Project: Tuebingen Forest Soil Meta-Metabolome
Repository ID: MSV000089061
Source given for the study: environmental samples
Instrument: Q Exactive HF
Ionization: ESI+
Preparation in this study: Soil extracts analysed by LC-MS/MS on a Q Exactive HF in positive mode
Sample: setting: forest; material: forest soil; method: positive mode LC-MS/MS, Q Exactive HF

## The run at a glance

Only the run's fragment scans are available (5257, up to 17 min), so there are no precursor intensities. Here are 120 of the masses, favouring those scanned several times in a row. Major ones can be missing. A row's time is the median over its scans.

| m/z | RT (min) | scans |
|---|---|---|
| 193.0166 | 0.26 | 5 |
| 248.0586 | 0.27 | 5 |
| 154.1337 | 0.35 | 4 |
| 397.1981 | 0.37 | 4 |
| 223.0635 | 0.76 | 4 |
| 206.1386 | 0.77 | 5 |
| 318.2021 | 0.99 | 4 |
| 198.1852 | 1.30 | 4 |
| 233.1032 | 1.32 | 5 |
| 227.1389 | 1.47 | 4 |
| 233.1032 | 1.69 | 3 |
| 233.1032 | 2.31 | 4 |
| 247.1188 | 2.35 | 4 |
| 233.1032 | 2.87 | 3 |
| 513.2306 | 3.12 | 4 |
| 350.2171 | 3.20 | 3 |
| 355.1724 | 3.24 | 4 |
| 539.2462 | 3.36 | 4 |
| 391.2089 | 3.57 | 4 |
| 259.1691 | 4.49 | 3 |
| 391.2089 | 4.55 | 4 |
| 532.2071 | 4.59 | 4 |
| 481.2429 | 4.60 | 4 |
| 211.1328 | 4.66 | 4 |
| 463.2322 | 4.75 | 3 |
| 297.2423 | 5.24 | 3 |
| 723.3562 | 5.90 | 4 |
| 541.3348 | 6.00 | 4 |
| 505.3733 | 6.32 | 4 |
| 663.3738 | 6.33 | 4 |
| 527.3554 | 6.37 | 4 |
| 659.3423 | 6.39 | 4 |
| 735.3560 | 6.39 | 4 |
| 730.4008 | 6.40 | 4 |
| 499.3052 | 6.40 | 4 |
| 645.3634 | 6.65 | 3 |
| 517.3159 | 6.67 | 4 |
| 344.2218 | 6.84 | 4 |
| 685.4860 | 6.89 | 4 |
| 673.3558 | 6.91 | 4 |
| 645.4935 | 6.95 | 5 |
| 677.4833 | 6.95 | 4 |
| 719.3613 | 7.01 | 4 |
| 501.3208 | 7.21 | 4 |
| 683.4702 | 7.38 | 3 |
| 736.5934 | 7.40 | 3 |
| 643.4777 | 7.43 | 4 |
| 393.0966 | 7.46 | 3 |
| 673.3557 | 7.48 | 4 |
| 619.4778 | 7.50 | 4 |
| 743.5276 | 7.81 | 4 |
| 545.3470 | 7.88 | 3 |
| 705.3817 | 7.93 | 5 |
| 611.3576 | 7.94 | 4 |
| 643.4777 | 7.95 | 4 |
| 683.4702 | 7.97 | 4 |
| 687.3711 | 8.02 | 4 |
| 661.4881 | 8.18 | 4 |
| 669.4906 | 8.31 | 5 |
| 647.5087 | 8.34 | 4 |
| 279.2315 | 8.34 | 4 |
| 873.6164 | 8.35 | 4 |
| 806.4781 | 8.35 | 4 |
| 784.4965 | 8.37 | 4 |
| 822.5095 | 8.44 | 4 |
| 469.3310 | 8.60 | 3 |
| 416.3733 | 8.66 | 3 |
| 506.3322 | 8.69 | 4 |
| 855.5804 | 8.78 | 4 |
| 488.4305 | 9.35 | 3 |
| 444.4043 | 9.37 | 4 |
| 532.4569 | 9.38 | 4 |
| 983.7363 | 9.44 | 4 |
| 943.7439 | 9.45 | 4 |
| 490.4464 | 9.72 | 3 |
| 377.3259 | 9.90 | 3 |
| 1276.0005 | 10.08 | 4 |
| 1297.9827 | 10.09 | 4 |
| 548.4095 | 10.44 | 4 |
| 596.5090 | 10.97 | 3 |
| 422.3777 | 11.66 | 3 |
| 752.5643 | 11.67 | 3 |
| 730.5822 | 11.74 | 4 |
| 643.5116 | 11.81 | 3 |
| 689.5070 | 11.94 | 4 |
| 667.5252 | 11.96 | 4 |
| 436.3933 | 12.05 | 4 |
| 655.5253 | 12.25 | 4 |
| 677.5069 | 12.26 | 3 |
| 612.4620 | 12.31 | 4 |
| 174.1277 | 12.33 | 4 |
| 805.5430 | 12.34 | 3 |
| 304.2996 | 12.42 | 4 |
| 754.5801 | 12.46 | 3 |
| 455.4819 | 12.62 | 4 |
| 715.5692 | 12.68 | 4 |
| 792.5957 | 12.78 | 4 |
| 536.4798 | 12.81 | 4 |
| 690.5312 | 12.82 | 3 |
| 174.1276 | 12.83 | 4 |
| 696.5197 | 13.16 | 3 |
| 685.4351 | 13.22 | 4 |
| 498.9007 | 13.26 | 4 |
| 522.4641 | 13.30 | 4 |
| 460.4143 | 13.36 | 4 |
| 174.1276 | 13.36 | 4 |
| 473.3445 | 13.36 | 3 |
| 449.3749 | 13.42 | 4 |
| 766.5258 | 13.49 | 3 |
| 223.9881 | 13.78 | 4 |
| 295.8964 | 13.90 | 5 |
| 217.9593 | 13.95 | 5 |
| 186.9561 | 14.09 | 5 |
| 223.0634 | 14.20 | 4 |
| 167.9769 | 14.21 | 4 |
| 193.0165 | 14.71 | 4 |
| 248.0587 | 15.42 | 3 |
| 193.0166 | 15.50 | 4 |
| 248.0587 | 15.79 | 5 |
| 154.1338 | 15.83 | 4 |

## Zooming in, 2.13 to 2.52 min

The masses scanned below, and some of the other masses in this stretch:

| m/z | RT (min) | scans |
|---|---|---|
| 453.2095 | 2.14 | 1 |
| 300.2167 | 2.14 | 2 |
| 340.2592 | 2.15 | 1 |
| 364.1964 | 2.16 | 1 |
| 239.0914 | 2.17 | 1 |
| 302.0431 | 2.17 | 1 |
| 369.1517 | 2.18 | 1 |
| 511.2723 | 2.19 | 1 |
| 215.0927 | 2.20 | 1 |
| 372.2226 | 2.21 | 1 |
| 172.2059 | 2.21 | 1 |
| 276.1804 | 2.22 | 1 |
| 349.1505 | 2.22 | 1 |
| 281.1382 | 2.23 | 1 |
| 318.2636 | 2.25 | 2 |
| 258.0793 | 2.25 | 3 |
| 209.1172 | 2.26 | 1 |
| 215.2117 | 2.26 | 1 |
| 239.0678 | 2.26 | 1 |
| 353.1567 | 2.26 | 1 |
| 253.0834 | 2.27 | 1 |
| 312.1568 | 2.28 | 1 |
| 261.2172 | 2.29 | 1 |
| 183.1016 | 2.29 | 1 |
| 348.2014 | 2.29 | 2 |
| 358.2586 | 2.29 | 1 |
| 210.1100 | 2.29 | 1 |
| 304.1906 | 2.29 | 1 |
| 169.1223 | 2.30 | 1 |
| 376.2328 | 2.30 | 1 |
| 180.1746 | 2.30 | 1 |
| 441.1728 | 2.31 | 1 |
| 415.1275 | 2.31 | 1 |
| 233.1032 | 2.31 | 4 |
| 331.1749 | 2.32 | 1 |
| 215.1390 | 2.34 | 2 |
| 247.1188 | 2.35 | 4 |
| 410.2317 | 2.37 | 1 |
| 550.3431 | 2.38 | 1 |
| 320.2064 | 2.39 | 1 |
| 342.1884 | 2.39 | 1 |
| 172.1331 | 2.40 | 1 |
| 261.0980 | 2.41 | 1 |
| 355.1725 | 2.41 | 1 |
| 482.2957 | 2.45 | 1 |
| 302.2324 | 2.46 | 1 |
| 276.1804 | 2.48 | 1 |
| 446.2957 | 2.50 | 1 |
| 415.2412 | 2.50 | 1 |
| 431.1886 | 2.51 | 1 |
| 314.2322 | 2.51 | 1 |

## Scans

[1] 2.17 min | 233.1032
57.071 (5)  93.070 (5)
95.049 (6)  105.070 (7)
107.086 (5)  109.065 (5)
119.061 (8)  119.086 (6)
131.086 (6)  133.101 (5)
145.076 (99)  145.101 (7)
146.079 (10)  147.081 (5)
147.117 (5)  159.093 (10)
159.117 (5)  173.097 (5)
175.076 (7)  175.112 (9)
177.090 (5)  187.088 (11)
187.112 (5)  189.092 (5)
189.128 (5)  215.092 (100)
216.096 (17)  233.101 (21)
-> Ion C11H13N4O2+, likely [M+H]+ of C11H12N4O2; structure open. Estimated probability 0.94.
Structure candidates for C11H12N4O2 [M+H]+, most likely first: 3-[1-(4-aminophenyl)triazol-4-yl]propanoic acid, Nc1ccc(-n2cc(CCC(=O)O)nn2)cc1 (0.18); something else (0.82)

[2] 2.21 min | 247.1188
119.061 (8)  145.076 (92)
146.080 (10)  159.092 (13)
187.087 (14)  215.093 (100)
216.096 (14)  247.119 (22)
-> The ion is C12H15N4O2+. Estimated probability 0.99.

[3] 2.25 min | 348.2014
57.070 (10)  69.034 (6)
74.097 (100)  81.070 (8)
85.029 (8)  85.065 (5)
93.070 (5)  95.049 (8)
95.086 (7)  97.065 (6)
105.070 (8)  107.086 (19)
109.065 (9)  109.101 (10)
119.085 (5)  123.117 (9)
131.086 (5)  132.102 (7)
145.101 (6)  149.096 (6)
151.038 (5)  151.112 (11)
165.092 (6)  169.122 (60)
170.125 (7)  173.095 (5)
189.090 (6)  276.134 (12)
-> The ion is C16H30NO7+. Estimated probability 0.98.

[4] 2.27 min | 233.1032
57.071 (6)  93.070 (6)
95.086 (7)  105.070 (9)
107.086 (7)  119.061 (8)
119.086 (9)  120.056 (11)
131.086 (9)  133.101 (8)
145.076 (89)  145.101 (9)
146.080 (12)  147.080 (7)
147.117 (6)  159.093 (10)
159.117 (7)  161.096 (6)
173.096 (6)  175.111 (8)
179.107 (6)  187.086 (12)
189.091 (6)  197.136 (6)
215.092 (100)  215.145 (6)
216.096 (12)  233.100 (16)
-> Ion C11H13N4O2+, likely [M+H]+ of C11H12N4O2; structure open. Estimated probability 0.93.
Structure candidates for C11H12N4O2 [M+H]+, most likely first: 3-[1-(4-aminophenyl)triazol-4-yl]propanoic acid, Nc1ccc(-n2cc(CCC(=O)O)nn2)cc1 (0.18); something else (0.82)

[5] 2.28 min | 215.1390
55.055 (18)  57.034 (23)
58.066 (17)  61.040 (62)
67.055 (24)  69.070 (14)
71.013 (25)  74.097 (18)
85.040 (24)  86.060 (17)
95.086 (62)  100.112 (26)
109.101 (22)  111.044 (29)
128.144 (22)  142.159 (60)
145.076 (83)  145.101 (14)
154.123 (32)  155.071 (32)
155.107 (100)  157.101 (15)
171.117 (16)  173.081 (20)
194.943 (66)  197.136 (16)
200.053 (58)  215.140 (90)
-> Tentatively Dethiobiotin, CC1NC(=O)NC1CCCCCC(=O)O (C10H18N2O3, [M+H]+). A better scan would help confirm this. Estimated probability 0.55.
Structure candidates for C10H18N2O3 [M+H]+, most likely first: Dethiobiotin, CC1NC(=O)NC1CCCCCC(=O)O (0.55); something else (0.45)

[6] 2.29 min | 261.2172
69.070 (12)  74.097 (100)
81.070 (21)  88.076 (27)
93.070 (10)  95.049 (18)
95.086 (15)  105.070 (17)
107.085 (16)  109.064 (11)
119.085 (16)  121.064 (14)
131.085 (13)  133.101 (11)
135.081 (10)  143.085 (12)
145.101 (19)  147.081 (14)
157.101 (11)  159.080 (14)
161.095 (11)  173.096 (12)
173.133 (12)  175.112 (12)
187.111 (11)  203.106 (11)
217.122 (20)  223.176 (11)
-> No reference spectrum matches. No formula scored well. Small ions: 88.076 C4H10NO+, 81.070 C6H9+, 69.070 C5H9+.

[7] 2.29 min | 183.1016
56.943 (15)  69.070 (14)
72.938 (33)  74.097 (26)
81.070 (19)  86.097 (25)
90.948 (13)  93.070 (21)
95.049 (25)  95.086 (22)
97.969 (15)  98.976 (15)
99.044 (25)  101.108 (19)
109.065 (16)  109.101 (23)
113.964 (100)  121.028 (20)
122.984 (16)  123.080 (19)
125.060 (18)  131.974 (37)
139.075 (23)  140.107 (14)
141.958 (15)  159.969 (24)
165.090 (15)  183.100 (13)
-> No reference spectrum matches. No formula scored well. Neutral losses: H2O to 165.090, C2H4O2 to 123.080, C2H2O3 to 109.101. Small ions: 109.101 C8H13+, 99.044 C5H7O2+, 95.086 C7H11+, 95.049 C6H7O+, 74.097 C4H12N+.

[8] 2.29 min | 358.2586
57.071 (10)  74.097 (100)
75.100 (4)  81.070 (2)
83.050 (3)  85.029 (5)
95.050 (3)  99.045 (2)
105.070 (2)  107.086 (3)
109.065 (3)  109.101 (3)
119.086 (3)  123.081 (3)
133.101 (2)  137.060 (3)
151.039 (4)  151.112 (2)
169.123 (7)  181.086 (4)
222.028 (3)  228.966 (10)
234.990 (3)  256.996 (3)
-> The ion is C19H36NO5+. Estimated probability 0.91.

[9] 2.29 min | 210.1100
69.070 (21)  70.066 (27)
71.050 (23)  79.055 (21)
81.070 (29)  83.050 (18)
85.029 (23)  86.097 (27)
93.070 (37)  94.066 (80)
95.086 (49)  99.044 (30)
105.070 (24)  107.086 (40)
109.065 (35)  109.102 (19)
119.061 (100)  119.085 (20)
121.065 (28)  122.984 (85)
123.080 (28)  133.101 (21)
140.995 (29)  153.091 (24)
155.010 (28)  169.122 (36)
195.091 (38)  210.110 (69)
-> Ion C9H17NNaO3+, likely [M+Na]+ of C9H17NO3; structure open. Another ion of the same compound would help confirm this. Estimated probability 0.74.

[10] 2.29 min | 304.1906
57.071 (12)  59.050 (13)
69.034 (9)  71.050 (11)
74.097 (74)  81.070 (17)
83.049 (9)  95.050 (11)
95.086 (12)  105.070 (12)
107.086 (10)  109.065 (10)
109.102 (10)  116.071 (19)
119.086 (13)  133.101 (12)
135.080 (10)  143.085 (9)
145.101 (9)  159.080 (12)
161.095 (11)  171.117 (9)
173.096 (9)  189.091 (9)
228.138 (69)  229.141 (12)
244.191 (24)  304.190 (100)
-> Tentative composition C18H26NO3+. Estimated probability 0.60.

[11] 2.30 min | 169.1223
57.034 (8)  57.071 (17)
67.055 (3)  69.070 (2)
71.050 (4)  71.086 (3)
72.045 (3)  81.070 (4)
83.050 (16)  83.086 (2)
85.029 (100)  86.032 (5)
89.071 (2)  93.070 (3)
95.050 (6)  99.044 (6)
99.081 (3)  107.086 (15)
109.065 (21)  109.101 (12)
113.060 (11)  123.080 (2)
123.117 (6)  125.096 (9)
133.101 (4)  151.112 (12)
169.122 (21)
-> Ion C10H17O2+, likely [M+H]+ of C10H16O2; structure open. Estimated probability 0.80.

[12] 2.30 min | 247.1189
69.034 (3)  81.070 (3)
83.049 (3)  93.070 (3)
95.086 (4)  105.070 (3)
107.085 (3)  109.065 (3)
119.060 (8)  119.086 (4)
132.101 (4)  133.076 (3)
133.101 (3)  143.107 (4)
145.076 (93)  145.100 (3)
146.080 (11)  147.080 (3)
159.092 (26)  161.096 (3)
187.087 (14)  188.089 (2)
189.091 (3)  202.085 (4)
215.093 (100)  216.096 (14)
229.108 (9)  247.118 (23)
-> The ion is C12H15N4O2+. Estimated probability 0.99.

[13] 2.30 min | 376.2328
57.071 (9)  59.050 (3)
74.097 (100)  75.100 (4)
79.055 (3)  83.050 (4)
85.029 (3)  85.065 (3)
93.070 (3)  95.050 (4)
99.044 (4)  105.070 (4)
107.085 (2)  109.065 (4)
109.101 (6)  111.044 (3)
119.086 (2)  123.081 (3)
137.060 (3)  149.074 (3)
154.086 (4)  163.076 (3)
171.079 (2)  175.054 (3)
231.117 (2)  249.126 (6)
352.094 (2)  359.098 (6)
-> Tentative composition C18H34NO7+. Estimated probability 0.60.

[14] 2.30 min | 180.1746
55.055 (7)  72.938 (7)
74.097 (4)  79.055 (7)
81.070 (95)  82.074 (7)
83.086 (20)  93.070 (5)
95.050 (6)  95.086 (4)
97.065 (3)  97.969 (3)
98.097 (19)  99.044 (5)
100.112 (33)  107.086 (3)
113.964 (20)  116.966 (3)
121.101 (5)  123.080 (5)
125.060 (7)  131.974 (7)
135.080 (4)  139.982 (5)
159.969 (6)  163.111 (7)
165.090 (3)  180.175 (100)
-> Ion C12H22N+, likely [M+H]+ of C12H21N; structure open. Estimated probability 0.97.

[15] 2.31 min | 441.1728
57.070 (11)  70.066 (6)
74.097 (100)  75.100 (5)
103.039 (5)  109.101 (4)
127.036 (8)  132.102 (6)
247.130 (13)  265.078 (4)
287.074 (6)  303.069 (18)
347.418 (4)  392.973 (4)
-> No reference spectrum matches. No formula scored well. Small ions: 132.102 C6H14NO2+, 74.097 C4H12N+, 70.066 C4H8N+.

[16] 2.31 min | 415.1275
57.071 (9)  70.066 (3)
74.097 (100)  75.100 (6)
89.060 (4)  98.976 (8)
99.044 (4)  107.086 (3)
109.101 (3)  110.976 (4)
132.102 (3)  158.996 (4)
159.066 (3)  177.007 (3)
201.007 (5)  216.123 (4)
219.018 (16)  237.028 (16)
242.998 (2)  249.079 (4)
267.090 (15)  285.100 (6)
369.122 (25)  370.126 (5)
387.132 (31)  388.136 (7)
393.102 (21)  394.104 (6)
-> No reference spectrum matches. No formula scored well. Neutral losses: CO to 387.132, CH2O2 to 369.122.

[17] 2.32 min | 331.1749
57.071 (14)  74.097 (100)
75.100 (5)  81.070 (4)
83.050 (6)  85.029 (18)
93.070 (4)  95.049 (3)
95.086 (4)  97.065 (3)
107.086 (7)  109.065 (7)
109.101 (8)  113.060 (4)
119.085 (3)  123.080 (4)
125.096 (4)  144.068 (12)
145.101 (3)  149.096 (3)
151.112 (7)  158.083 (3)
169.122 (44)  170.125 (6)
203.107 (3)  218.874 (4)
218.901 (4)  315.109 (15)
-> Tentative composition C16H27O7+. Some main peaks are unassigned, so the spectrum may be mixed.

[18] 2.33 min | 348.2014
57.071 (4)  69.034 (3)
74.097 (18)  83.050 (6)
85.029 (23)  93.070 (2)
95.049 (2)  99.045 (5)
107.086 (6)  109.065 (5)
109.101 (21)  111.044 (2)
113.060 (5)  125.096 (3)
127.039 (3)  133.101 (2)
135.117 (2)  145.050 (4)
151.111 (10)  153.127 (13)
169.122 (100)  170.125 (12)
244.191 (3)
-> Ion C16H30NO7+, likely [M+NH4]+ of C16H26O7; structure open. Estimated probability 0.96.

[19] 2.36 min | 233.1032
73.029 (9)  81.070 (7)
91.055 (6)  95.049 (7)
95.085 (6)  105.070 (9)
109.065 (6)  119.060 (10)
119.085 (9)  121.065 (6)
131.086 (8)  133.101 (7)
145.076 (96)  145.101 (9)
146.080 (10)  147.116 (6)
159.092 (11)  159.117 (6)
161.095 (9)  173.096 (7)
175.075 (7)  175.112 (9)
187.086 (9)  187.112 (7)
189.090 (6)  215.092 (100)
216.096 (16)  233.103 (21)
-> Ion C11H13N4O2+, likely [M+H]+ of C11H12N4O2; structure open. Estimated probability 0.94.
Structure candidates for C11H12N4O2 [M+H]+, most likely first: 3-[1-(4-aminophenyl)triazol-4-yl]propanoic acid, Nc1ccc(-n2cc(CCC(=O)O)nn2)cc1 (0.18); something else (0.82)

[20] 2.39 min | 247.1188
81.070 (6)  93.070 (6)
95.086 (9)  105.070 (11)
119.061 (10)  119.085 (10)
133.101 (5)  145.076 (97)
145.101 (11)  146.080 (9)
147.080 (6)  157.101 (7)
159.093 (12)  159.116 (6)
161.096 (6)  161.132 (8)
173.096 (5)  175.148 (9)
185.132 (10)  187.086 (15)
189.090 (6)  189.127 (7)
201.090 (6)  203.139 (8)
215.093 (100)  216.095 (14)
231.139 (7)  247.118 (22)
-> Ion C12H15N4O2+, likely [M+H]+ of C12H14N4O2; structure open. Estimated probability 0.96.

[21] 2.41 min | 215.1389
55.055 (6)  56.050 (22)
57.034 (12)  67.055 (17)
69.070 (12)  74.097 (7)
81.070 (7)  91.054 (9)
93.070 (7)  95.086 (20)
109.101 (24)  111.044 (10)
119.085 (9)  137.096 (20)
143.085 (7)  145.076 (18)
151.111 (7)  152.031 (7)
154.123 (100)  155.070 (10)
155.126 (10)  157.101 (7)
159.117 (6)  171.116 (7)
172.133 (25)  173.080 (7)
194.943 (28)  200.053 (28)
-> Tentative composition C10H19N2O3+. Estimated probability 0.60.

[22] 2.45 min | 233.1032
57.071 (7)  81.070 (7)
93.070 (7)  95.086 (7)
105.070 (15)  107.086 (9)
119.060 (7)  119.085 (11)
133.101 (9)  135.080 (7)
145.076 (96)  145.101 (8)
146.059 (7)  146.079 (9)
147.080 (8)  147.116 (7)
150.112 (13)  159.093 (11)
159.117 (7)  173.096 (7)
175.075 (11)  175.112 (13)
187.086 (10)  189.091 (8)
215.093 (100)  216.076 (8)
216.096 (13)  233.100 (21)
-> Ion C11H13N4O2+, likely [M+H]+ of C11H12N4O2; structure open. Estimated probability 0.94.
Structure candidates for C11H12N4O2 [M+H]+, most likely first: 3-[1-(4-aminophenyl)triazol-4-yl]propanoic acid, Nc1ccc(-n2cc(CCC(=O)O)nn2)cc1 (0.18); something else (0.82)

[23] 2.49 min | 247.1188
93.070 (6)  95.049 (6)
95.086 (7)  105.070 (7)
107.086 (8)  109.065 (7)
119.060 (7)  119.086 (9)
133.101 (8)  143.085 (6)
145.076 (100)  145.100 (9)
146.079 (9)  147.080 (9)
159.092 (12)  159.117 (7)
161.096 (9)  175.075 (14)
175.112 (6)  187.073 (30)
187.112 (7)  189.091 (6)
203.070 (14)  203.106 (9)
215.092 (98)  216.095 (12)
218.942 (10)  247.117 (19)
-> Ion C12H15N4O2+, likely [M+H]+ of C12H14N4O2; structure open. Estimated probability 0.95.

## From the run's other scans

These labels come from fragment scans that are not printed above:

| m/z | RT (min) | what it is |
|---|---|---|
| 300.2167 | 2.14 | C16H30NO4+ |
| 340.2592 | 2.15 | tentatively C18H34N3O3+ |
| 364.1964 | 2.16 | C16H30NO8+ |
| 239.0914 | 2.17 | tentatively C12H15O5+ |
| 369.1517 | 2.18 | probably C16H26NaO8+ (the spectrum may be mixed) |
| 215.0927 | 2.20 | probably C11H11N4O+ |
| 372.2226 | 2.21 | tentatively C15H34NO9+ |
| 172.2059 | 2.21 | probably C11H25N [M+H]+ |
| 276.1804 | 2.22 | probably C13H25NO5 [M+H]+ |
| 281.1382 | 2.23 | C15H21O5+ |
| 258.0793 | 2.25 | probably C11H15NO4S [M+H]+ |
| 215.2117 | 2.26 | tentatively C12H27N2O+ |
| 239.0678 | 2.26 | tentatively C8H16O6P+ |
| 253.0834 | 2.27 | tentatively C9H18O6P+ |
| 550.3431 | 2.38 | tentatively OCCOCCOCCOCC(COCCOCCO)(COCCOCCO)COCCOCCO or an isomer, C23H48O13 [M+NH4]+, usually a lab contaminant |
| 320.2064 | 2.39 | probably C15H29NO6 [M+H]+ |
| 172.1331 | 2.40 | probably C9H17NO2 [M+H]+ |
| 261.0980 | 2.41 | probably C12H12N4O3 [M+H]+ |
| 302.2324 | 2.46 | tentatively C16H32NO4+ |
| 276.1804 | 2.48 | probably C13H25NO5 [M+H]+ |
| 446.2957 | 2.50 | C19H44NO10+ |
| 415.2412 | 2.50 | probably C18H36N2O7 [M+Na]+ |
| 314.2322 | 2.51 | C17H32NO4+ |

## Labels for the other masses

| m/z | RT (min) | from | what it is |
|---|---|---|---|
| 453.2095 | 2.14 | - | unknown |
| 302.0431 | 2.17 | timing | probably [M+2Na-H]+ of the molecule that gives 258.0793 (C11H15NO4S) |
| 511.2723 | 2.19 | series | probably an ethoxylated polymer, in a series with steps of C2H4O |
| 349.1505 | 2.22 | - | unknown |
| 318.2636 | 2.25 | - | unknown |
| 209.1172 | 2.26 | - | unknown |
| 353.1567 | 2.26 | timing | probably [M+Na]+ of the molecule that gives 348.2014 (C16H26O7) |
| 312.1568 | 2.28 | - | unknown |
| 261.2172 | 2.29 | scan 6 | unknown |
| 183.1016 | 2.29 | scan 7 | unknown |
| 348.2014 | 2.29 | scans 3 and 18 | probably C16H26O7 [M+NH4]+ |
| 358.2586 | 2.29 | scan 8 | C19H36NO5+ |
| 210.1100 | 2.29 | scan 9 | probably C9H17NO3 [M+Na]+ |
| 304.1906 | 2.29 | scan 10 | tentatively C18H26NO3+ |
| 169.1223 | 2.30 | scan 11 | probably C10H16O2 [M+H]+ |
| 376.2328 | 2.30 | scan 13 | tentatively C18H34NO7+ |
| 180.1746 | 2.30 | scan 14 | probably C12H21N [M+H]+ |
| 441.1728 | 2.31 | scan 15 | unknown |
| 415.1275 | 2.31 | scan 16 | unknown |
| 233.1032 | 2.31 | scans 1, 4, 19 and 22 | probably C11H12N4O2 [M+H]+ |
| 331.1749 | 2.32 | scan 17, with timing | probably [M+H]+ of the molecule that gives 348.2014 (C16H26O7) |
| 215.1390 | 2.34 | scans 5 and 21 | tentatively Dethiobiotin, C10H18N2O3 [M+H]+ |
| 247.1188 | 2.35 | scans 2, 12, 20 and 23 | probably C12H14N4O2 [M+H]+ |
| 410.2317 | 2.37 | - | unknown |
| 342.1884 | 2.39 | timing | probably [M+Na]+ of the molecule that gives 320.2064 (C15H29NO6) |
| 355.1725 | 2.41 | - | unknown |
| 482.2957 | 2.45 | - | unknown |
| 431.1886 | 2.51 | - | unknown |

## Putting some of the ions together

- At 2.25 min, 2 masses probably come from one molecule, C11H15NO4S: 258.0793 [M+H]+ and 302.0431 [M+2Na-H]+.
- At 2.29 min, 3 masses probably come from one molecule, C16H26O7: 348.2014 [M+NH4]+, 331.1749 [M+H]+ and 353.1567 [M+Na]+.
- At 2.39 min, 2 masses probably come from one molecule, C15H29NO6: 320.2064 [M+H]+ and 342.1884 [M+Na]+.